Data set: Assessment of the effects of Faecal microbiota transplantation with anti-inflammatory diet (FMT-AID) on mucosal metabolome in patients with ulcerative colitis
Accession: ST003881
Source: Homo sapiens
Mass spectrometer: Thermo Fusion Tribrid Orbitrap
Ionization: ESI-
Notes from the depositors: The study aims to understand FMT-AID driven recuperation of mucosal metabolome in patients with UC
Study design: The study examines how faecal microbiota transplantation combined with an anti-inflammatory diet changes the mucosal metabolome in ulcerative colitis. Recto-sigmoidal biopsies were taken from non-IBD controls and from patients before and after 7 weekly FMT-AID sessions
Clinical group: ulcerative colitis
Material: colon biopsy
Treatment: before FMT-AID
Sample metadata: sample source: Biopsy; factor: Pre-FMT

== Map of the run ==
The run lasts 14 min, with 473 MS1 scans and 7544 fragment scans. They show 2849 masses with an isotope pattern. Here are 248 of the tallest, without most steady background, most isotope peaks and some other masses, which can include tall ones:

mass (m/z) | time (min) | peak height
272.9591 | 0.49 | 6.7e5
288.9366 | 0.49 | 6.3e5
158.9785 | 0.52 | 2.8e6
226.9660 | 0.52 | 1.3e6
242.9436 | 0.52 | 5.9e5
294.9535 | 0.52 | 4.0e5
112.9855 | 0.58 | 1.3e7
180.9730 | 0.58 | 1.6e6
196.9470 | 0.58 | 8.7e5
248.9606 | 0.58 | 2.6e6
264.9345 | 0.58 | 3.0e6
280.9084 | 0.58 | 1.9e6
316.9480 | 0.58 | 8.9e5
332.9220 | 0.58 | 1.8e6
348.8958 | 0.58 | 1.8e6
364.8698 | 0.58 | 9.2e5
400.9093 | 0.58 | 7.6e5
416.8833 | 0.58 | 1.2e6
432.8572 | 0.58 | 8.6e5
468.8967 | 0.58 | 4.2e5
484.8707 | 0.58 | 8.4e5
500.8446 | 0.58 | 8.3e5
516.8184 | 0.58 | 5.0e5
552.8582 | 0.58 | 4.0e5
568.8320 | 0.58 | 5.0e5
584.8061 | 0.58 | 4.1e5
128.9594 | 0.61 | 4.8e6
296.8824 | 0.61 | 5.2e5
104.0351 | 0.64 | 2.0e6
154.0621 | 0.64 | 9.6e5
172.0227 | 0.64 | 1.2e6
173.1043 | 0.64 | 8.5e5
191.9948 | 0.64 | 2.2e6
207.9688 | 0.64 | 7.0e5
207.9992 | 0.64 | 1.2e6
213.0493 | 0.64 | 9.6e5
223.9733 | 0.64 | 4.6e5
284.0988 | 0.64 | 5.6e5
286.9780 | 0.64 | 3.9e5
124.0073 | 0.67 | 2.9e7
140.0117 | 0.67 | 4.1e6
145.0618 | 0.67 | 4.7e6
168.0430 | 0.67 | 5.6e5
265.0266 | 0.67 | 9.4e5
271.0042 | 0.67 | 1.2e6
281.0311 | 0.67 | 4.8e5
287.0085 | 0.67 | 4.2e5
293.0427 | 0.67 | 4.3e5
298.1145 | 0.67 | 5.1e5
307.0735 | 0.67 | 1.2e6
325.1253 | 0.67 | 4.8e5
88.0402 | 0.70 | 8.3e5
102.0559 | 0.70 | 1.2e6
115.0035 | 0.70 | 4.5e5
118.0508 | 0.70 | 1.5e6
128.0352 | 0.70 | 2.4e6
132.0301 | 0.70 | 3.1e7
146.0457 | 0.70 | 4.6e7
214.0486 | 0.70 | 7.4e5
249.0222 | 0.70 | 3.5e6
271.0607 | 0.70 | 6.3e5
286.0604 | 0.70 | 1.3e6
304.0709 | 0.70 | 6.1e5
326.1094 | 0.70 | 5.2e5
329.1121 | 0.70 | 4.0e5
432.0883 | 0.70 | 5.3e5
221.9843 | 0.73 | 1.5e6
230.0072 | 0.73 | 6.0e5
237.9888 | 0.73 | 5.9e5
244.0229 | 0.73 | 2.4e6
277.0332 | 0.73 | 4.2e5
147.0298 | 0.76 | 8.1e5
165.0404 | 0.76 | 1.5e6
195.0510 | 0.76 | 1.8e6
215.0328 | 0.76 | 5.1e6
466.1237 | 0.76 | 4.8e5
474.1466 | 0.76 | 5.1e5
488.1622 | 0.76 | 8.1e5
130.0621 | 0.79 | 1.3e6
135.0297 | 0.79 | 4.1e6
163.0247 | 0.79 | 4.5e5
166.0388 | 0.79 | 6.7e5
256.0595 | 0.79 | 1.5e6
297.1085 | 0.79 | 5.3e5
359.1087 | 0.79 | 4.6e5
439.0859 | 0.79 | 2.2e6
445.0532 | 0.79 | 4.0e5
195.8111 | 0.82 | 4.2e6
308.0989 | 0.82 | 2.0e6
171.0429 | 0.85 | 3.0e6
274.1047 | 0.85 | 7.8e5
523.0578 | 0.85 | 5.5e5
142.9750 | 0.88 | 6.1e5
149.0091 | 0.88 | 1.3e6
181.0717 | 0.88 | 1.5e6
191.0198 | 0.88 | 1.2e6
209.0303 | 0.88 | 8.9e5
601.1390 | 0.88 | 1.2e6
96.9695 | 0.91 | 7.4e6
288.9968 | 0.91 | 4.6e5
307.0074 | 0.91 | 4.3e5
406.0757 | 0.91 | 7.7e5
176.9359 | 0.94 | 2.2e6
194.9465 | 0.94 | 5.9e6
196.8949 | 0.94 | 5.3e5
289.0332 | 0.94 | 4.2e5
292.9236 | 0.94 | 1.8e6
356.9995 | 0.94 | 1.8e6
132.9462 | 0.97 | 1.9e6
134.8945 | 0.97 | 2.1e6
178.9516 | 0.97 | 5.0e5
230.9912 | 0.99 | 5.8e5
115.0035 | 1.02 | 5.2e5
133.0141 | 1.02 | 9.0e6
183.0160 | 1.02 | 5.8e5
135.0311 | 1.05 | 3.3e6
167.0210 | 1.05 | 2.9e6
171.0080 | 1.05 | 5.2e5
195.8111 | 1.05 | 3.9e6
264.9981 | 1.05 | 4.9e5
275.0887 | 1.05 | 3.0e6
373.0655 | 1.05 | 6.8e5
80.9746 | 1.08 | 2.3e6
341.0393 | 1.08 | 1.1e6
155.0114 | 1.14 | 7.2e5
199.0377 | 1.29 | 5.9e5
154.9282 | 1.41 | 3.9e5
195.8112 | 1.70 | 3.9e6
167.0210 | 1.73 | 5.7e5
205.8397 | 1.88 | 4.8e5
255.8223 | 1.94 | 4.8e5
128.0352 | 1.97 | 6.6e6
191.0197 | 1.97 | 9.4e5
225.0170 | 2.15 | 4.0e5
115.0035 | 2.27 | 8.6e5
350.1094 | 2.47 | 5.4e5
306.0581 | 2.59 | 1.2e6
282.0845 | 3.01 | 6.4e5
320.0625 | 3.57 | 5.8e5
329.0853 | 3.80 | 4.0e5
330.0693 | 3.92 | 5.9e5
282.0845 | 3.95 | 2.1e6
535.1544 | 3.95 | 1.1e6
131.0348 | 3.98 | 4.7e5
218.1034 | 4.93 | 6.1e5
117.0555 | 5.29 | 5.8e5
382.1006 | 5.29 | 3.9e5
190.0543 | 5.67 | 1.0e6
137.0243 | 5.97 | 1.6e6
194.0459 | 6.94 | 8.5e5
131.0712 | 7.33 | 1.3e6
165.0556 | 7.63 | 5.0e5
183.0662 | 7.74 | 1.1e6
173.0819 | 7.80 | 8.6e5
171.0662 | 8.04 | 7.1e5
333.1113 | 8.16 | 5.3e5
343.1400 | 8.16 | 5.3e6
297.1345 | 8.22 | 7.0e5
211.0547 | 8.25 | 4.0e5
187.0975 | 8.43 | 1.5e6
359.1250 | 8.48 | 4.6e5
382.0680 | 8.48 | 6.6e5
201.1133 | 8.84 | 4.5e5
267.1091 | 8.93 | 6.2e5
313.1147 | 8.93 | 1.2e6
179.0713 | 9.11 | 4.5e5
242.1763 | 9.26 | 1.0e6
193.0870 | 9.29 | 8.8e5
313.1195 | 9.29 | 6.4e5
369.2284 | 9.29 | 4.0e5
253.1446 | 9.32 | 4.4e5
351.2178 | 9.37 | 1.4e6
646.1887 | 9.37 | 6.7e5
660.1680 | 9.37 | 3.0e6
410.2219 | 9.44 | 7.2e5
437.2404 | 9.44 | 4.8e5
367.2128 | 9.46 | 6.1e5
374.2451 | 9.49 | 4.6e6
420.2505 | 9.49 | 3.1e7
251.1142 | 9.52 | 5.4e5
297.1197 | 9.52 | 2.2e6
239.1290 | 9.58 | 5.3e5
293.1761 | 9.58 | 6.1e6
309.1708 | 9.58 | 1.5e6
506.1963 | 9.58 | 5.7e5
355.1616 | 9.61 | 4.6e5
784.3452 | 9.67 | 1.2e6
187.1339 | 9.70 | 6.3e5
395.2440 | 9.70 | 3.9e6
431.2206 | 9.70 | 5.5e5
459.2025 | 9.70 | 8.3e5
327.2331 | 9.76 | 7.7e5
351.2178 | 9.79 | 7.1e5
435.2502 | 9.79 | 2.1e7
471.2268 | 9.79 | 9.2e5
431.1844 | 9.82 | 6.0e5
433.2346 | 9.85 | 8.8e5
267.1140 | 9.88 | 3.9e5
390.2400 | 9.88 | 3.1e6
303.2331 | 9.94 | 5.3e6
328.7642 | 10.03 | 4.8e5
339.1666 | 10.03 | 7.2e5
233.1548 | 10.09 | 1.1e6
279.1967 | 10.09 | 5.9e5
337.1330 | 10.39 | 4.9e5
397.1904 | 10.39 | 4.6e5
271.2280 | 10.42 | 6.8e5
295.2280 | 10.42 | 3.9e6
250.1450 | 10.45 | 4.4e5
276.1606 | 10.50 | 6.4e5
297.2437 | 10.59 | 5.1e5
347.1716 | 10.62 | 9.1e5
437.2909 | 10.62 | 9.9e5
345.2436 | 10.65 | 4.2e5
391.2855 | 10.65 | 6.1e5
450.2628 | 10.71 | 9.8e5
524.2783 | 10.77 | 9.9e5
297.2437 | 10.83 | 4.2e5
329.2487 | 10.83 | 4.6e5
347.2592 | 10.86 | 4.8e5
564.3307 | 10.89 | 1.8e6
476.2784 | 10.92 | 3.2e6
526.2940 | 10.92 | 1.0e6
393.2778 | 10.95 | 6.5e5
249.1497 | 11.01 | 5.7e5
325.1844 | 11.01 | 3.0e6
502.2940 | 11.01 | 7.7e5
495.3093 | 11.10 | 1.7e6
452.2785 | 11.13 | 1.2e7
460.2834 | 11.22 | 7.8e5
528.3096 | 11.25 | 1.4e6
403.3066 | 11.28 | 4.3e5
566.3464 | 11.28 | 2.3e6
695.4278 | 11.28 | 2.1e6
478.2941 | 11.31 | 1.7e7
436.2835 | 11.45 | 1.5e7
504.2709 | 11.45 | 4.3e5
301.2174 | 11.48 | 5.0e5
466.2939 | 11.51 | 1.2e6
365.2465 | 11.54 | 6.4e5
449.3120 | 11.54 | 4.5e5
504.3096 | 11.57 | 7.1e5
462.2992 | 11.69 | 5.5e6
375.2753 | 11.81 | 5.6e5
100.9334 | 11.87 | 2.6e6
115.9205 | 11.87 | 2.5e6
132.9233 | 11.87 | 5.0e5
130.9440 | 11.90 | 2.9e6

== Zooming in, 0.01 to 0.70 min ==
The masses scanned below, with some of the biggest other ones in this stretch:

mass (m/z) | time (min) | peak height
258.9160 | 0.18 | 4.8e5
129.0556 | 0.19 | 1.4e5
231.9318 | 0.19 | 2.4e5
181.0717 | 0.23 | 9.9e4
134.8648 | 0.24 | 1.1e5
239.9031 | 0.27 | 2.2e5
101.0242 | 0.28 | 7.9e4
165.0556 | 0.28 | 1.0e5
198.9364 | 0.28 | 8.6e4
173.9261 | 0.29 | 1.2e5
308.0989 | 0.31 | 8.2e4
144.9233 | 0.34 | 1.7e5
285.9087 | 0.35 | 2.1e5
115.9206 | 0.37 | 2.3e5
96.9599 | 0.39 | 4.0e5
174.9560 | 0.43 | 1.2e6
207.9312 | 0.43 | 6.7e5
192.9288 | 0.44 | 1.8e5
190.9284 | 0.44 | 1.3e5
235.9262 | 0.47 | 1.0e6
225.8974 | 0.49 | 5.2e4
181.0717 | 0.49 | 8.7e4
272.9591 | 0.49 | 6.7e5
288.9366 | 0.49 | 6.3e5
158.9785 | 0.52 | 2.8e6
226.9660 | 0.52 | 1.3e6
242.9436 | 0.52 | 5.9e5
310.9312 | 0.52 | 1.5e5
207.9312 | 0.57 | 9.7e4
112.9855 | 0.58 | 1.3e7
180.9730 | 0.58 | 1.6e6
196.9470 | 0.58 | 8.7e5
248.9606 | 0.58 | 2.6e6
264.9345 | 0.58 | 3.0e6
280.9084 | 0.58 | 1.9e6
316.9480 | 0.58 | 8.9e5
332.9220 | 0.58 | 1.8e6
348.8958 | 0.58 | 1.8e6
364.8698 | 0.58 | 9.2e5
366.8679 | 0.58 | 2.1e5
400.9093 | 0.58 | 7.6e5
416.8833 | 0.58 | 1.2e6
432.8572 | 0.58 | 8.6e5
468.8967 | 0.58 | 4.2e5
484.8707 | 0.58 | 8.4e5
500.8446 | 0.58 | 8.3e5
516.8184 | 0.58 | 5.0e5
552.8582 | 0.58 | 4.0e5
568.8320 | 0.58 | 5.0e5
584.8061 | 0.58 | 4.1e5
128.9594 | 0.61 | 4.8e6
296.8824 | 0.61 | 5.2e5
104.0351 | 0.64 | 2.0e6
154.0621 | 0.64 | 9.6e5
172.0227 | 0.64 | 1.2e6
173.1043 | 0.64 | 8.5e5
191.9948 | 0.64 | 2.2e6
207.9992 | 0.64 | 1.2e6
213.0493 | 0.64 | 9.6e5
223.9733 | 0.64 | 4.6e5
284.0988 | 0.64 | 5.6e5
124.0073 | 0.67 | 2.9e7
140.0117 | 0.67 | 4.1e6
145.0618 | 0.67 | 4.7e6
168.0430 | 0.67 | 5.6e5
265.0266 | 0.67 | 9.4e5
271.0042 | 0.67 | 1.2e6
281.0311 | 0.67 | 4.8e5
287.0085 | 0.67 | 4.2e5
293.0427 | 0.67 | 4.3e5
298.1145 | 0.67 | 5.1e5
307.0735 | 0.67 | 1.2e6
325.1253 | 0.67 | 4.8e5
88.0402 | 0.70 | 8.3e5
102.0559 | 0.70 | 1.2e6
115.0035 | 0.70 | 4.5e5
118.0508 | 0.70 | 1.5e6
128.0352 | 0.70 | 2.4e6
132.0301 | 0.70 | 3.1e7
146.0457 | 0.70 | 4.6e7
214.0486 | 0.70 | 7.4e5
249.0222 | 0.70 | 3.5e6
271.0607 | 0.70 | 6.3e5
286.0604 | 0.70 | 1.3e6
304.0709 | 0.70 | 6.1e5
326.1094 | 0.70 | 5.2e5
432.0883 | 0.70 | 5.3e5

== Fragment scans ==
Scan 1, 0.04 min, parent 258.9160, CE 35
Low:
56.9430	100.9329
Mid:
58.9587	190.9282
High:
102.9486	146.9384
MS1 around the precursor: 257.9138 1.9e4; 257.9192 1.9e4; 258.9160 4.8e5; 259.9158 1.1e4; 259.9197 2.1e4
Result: Likely inorganic or metal-containing ion. Confidence 0.80.

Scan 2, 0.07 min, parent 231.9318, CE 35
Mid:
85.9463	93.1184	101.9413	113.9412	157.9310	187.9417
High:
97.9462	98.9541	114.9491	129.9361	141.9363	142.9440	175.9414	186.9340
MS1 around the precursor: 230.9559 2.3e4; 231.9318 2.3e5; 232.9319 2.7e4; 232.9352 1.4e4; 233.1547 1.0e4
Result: Likely inorganic or metal-containing ion. Confidence 0.80.

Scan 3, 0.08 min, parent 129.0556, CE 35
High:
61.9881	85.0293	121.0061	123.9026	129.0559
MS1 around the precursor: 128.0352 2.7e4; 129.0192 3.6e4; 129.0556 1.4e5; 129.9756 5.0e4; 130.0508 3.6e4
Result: Ion formula probably C6H9O3-. Some main peaks are unassigned, so the spectrum may be mixed.

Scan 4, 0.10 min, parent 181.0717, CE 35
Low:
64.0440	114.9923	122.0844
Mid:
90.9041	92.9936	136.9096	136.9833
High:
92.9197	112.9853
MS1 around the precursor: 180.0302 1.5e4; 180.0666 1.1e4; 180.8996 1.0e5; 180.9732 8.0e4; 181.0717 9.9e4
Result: Ion formula probably C6H13O6-. This spectrum alone may not be enough to confirm it. Some main peaks are unassigned, so the spectrum may be mixed. The spectrum may be mixed.

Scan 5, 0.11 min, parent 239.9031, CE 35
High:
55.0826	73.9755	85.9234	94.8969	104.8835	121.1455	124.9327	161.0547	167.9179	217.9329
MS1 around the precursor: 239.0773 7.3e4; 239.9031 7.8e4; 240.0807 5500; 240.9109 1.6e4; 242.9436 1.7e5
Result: Likely inorganic or metal-containing ion. Confidence 0.65.

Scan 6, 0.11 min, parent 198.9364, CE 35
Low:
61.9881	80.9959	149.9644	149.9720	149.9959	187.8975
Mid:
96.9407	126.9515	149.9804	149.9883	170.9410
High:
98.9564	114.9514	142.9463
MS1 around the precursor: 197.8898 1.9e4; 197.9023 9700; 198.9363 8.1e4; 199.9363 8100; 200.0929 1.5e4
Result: Likely inorganic or metal-containing ion. Confidence 0.80.

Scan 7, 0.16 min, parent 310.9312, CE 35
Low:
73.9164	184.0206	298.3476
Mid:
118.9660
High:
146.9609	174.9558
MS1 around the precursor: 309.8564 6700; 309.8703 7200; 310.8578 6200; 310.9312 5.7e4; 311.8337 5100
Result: Likely inorganic or metal-containing ion. Confidence 0.80.

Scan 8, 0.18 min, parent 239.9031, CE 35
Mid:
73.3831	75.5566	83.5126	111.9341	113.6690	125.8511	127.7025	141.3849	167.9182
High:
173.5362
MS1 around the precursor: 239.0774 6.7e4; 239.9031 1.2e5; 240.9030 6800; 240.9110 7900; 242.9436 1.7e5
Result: Likely inorganic or metal-containing ion. A better scan would help confirm this. Confidence 0.78.

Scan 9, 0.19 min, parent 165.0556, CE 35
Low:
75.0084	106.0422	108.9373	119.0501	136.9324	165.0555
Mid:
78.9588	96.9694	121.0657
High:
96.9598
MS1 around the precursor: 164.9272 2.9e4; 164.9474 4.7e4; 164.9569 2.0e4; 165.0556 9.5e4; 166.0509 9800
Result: Composition C9H9O3-; not identified further. Some main peaks are unassigned, so the spectrum may be mixed. The spectrum may be mixed.

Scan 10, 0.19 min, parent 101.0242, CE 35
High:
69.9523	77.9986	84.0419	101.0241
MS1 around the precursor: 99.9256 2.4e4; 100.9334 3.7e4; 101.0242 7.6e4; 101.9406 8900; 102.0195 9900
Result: Composition C4H5O3-; not identified further. Possibly formed in the source. Some main peaks are unassigned, so the spectrum may be mixed.

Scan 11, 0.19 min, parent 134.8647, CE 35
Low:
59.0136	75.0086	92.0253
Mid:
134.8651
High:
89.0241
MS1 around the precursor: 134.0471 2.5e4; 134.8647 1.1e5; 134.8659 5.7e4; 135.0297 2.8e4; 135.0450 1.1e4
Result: Unknown.

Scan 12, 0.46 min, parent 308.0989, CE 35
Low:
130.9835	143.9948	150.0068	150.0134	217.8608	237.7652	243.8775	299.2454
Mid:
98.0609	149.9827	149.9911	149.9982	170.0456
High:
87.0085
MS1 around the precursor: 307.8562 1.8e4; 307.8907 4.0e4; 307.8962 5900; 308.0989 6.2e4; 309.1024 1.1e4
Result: [M-H]- of C11H19NO9; best candidate, uncertain: N-acetylneuraminate, CC(=O)NC1C(O)CC(O)(C(=O)O)OC1C(O)C(O)CO. Confidence 0.54. The spectrum may be mixed.
Candidates for C11H19NO9 [M-H]-, with the chance of each: N-acetylneuraminate, CC(=O)NC1C(O)CC(O)(C(=O)O)OC1C(O)C(O)CO (0.54) | Aceneuramic acid, CC(=O)NC(C(O)CC(=O)C(=O)O)C(O)C(O)C(O)CO (0.10) | something else (0.36)
Peak formulas, by exact mass: 87.0085 = C3H3O3- | 98.0609 = C5H8NO- | 170.0456 = C7H8NO4- (C4H10O5 lost)

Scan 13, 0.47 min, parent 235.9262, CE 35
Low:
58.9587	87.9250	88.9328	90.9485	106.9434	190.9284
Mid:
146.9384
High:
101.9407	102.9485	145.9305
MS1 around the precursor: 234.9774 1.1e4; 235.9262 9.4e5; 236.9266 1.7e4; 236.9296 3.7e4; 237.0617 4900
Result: Likely inorganic or metal-containing ion. Confidence 0.80.

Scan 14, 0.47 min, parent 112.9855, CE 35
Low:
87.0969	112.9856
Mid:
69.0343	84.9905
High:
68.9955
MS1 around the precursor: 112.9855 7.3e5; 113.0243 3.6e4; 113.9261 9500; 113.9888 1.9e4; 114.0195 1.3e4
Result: [M-H]- of C2HF3O2, probably Trifluoroacetic acid, O=C(O)C(F)(F)F. Confidence 0.81.
Candidates for C2HF3O2 [M-H]-, with the chance of each: Trifluoroacetic acid, O=C(O)C(F)(F)F (0.81) | something else (0.19)
Peak formulas, by exact mass: 68.9955 = CF3- (CO2 lost) | 84.9905 = CF3O- (CO lost) | 112.9856 = C2F3O2- precursor

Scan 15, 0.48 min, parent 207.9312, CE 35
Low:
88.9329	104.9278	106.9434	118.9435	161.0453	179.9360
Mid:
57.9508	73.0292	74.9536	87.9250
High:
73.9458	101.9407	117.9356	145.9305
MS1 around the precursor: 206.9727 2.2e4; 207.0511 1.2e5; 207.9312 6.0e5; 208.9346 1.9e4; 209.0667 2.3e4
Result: Likely inorganic or metal-containing ion. Confidence 0.80.

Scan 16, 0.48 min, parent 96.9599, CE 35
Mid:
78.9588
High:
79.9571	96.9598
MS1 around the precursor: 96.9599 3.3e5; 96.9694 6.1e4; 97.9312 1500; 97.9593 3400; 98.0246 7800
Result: Likely inorganic or metal-containing ion. Confidence 0.65.

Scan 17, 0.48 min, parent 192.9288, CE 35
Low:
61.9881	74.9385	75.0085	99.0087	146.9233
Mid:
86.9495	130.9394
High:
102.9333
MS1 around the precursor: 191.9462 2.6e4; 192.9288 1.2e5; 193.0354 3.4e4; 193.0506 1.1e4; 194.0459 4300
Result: Likely inorganic or metal-containing ion. Confidence 0.80.

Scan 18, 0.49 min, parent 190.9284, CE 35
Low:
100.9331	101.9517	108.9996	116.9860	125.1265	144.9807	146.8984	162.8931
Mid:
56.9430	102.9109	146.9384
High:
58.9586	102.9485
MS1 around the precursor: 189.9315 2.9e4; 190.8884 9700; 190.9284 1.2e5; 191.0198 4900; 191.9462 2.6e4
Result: Likely inorganic or metal-containing ion. Confidence 0.80.

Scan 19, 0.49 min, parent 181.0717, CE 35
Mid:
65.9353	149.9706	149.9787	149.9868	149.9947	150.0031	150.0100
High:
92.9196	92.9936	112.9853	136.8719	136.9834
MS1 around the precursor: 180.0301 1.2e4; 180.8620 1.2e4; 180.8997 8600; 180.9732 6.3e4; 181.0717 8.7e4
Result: Ion formula probably C6H13O6-. Some main peaks are unassigned, so the spectrum may be mixed. The spectrum may be mixed.

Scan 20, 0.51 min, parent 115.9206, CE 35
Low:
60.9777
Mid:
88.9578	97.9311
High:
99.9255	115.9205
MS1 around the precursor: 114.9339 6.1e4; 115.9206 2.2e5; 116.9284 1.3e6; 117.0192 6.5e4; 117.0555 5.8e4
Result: Likely inorganic or metal-containing ion. Confidence 0.65.

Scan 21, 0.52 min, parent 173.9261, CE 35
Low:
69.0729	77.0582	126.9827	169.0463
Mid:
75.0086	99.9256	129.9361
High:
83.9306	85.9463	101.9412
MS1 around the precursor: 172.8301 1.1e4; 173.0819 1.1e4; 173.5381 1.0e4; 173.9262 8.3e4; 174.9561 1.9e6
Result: Likely inorganic or metal-containing ion. Confidence 0.80.

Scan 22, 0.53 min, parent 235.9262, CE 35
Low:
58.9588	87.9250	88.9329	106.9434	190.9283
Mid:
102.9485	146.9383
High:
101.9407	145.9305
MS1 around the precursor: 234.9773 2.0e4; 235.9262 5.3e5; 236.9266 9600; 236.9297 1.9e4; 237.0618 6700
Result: Likely inorganic or metal-containing ion. Confidence 0.80.

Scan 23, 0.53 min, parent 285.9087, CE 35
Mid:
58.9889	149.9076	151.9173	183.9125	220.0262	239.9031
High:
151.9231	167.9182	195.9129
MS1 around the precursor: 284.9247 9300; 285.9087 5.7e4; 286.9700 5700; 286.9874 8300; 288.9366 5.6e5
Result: Likely inorganic or metal-containing ion. Confidence 0.80.

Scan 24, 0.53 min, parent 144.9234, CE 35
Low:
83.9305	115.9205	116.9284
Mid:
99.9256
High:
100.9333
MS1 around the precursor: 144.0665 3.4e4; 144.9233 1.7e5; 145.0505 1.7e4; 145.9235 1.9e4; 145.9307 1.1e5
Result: Likely inorganic or metal-containing ion. Confidence 0.80.

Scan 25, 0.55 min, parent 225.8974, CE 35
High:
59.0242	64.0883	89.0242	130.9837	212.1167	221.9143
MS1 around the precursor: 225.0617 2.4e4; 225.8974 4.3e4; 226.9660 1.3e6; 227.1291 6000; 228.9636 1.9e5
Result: Likely inorganic or metal-containing ion. A better scan would help confirm this. Confidence 0.78.

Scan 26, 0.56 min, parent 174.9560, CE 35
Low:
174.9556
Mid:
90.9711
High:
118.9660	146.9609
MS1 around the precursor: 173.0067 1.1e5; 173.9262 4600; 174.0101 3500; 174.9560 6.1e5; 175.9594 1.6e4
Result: Probably not a sample metabolite as such: calcium adduct ion, CaC3H3O6-. Confidence 0.89.

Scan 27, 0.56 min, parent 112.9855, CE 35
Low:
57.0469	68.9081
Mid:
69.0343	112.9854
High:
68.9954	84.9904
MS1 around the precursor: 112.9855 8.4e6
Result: [M-H]- of C2HF3O2, probably Trifluoroacetic acid, O=C(O)C(F)(F)F. Confidence 0.75.
Candidates for C2HF3O2 [M-H]-, with the chance of each: Trifluoroacetic acid, O=C(O)C(F)(F)F (0.75) | something else (0.25)
Peak formulas, by exact mass: 68.9954 = CF3- (CO2 lost) | 84.9904 = CF3O- (CO lost) | 112.9854 = C2F3O2- precursor

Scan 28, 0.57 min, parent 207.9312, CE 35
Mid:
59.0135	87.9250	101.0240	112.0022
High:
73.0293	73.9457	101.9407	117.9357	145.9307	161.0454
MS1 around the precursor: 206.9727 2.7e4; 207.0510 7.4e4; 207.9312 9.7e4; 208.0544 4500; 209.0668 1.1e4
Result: Likely inorganic or metal-containing ion. Confidence 0.80.

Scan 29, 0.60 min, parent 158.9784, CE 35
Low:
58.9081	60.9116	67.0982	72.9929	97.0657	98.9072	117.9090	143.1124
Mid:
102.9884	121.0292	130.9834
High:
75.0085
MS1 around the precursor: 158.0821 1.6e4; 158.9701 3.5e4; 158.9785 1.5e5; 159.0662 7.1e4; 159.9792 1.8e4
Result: Probably not a sample metabolite as such: magnesium adduct ion, MgC3H3O6-. A better scan would help confirm this. Confidence 0.84.

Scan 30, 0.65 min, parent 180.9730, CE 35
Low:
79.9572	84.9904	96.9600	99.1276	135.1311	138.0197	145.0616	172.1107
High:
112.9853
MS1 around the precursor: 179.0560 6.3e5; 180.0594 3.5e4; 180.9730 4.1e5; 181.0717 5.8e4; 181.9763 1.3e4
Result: Comes out with scan 14, and the two masses fit one molecule, C2HF3O2, as [M-H]- there and [M-H+HCOONa]- here. The ion is then C3HF3NaO4-.
Peak formulas, by exact mass: 84.9904 = CF3O- (C2HNaO3 lost) | 112.9853 = C2F3O2- (CHNaO2 lost)

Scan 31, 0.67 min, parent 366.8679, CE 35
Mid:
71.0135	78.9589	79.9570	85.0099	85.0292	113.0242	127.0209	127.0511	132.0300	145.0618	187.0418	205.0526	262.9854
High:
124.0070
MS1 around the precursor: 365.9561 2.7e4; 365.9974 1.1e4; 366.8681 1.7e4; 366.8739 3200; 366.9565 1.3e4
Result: No annotation. The spectrum may be mixed.

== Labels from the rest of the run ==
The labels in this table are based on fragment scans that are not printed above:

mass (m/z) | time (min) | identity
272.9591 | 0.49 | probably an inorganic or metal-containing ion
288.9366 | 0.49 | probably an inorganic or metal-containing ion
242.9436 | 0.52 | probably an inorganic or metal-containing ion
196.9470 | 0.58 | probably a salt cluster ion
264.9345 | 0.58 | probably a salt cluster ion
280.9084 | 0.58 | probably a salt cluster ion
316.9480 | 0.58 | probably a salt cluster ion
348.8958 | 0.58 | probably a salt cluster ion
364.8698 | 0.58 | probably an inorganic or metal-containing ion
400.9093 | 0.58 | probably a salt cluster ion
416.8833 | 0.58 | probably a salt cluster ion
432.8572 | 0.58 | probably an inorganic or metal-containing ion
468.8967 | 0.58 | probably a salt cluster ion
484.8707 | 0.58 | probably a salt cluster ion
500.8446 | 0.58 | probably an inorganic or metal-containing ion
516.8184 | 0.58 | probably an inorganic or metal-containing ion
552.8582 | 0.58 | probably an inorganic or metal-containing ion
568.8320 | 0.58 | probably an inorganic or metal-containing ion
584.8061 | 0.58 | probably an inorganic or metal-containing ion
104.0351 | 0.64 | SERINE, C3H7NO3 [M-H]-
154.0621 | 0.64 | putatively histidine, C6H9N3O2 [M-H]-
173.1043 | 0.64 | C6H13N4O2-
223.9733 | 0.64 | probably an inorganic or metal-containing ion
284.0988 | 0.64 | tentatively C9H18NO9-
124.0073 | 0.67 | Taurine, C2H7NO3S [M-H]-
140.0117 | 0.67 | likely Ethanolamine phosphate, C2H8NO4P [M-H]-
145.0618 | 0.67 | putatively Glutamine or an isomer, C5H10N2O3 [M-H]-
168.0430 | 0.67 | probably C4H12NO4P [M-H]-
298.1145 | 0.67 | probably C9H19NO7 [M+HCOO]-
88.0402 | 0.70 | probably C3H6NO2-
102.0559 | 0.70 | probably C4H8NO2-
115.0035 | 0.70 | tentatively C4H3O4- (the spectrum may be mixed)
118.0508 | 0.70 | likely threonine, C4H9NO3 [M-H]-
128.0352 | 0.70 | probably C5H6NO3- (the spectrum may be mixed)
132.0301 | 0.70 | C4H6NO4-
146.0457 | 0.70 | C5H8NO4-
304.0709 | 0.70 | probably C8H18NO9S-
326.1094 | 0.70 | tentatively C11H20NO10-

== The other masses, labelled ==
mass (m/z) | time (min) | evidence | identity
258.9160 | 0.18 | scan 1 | probably an inorganic or metal-containing ion
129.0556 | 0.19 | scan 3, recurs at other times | tentatively C6H9O3- (the spectrum may be mixed) (perhaps background, or a peak's tail)
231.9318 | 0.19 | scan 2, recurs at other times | probably an inorganic or metal-containing ion (perhaps background, or a peak's tail)
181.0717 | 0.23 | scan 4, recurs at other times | tentatively C6H13O6- (the spectrum may be mixed) (perhaps background, or a peak's tail)
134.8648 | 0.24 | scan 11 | unassigned
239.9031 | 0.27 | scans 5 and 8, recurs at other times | probably an inorganic or metal-containing ion (perhaps background, or a peak's tail)
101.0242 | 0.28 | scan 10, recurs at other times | probably C4H5O3- (the spectrum may be mixed) (perhaps background, or a peak's tail)
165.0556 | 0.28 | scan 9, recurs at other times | probably C9H9O3- (the spectrum may be mixed) (perhaps background, or a peak's tail)
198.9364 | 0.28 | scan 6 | probably an inorganic or metal-containing ion
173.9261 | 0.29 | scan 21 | probably an inorganic or metal-containing ion
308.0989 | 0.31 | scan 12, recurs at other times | tentatively N-acetylneuraminate, C11H19NO9 [M-H]- (the spectrum may be mixed) (perhaps background, or a peak's tail)
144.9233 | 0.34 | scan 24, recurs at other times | probably an inorganic or metal-containing ion (perhaps background, or a peak's tail)
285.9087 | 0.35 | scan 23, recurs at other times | probably an inorganic or metal-containing ion (perhaps background, or a peak's tail)
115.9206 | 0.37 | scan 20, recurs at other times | probably an inorganic or metal-containing ion (perhaps background, or a peak's tail)
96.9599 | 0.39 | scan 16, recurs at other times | probably an inorganic or metal-containing ion (perhaps background, or a peak's tail)
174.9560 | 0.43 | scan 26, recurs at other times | probably a calcium adduct ion (perhaps background, or a peak's tail)
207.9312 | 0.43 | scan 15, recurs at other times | probably an inorganic or metal-containing ion (perhaps background, or a peak's tail)
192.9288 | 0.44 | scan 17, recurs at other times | probably an inorganic or metal-containing ion (perhaps background, or a peak's tail)
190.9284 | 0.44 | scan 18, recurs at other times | probably an inorganic or metal-containing ion (perhaps background, or a peak's tail)
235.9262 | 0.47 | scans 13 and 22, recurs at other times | probably an inorganic or metal-containing ion (perhaps background, or a peak's tail)
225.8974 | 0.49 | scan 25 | probably an inorganic or metal-containing ion
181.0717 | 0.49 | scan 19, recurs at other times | tentatively C6H13O6- (the spectrum may be mixed) (perhaps background, or a peak's tail)
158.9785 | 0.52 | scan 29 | probably a magnesium adduct ion
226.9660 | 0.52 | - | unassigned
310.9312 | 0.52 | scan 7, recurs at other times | probably an inorganic or metal-containing ion (perhaps background, or a peak's tail)
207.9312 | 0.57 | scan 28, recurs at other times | probably an inorganic or metal-containing ion (perhaps background, or a peak's tail)
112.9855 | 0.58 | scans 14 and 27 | likely Trifluoroacetic acid, C2HF3O2 [M-H]-, usually a lab contaminant
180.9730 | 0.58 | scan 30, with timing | probably [M-H+HCOONa]- of the molecule that gives 112.9855 (likely Trifluoroacetic acid), usually a lab contaminant
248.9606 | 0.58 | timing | probably [2M+Na-2H]- of the molecule that gives 112.9855 (likely Trifluoroacetic acid), usually a lab contaminant
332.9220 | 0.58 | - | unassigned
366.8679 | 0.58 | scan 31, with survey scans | probably an isotope peak of 364.8698
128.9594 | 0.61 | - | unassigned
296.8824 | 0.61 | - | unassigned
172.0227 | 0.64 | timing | probably [M-H+HCOONa]- of the molecule that gives 104.0351 (SERINE)
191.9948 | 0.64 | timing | probably [M-H+HCOONa]- of the molecule that gives 124.0073 (Taurine)
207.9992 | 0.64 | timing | probably [M-H+HCOONa]- of the molecule that gives 140.0117 (likely Ethanolamine phosphate)
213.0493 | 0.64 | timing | probably [M-H+HCOONa]- of the molecule that gives 145.0618 (putatively Glutamine or an isomer)
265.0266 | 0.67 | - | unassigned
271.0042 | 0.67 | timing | probably [2M+Na-2H]- of the molecule that gives 124.0073 (Taurine)
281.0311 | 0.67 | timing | probably [2M-H]- of the molecule that gives 140.0117 (likely Ethanolamine phosphate)
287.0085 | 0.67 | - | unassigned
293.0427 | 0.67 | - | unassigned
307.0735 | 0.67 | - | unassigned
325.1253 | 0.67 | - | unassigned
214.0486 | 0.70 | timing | probably [M+HCOO]- of the molecule that gives 168.0430 (C4H12NO4P)
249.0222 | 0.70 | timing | probably [2M-H]- of the molecule that gives 124.0073 (Taurine)
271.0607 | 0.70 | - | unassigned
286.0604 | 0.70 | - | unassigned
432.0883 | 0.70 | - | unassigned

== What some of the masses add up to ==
- At 0.58 min, 3 masses probably come from one molecule, likely Trifluoroacetic acid (C2HF3O2), usually a lab contaminant: 112.9855 [M-H]-, 180.9730 [M-H+HCOONa]- and 248.9606 [2M+Na-2H]-.
- At 0.64 min, 2 masses probably come from one molecule, SERINE (C3H7NO3): 104.0351 [M-H]- and 172.0227 [M-H+HCOONa]-.
- At 0.67 min, 4 masses probably come from one molecule, Taurine (C2H7NO3S): 124.0073 [M-H]-, 191.9948 [M-H+HCOONa]-, 249.0222 [2M-H]- and 271.0042 [2M+Na-2H]-.
- At 0.67 min, 2 masses probably come from one molecule, putatively Glutamine or an isomer (C5H10N2O3): 145.0618 [M-H]- and 213.0493 [M-H+HCOONa]-.
- At 0.67 min, 3 masses probably come from one molecule, likely Ethanolamine phosphate (C2H8NO4P): 140.0117 [M-H]-, 207.9992 [M-H+HCOONa]- and 281.0311 [2M-H]-.
- At 0.67 min, 2 masses probably come from one molecule, C4H12NO4P: 168.0430 [M-H]- and 214.0486 [M+HCOO]-.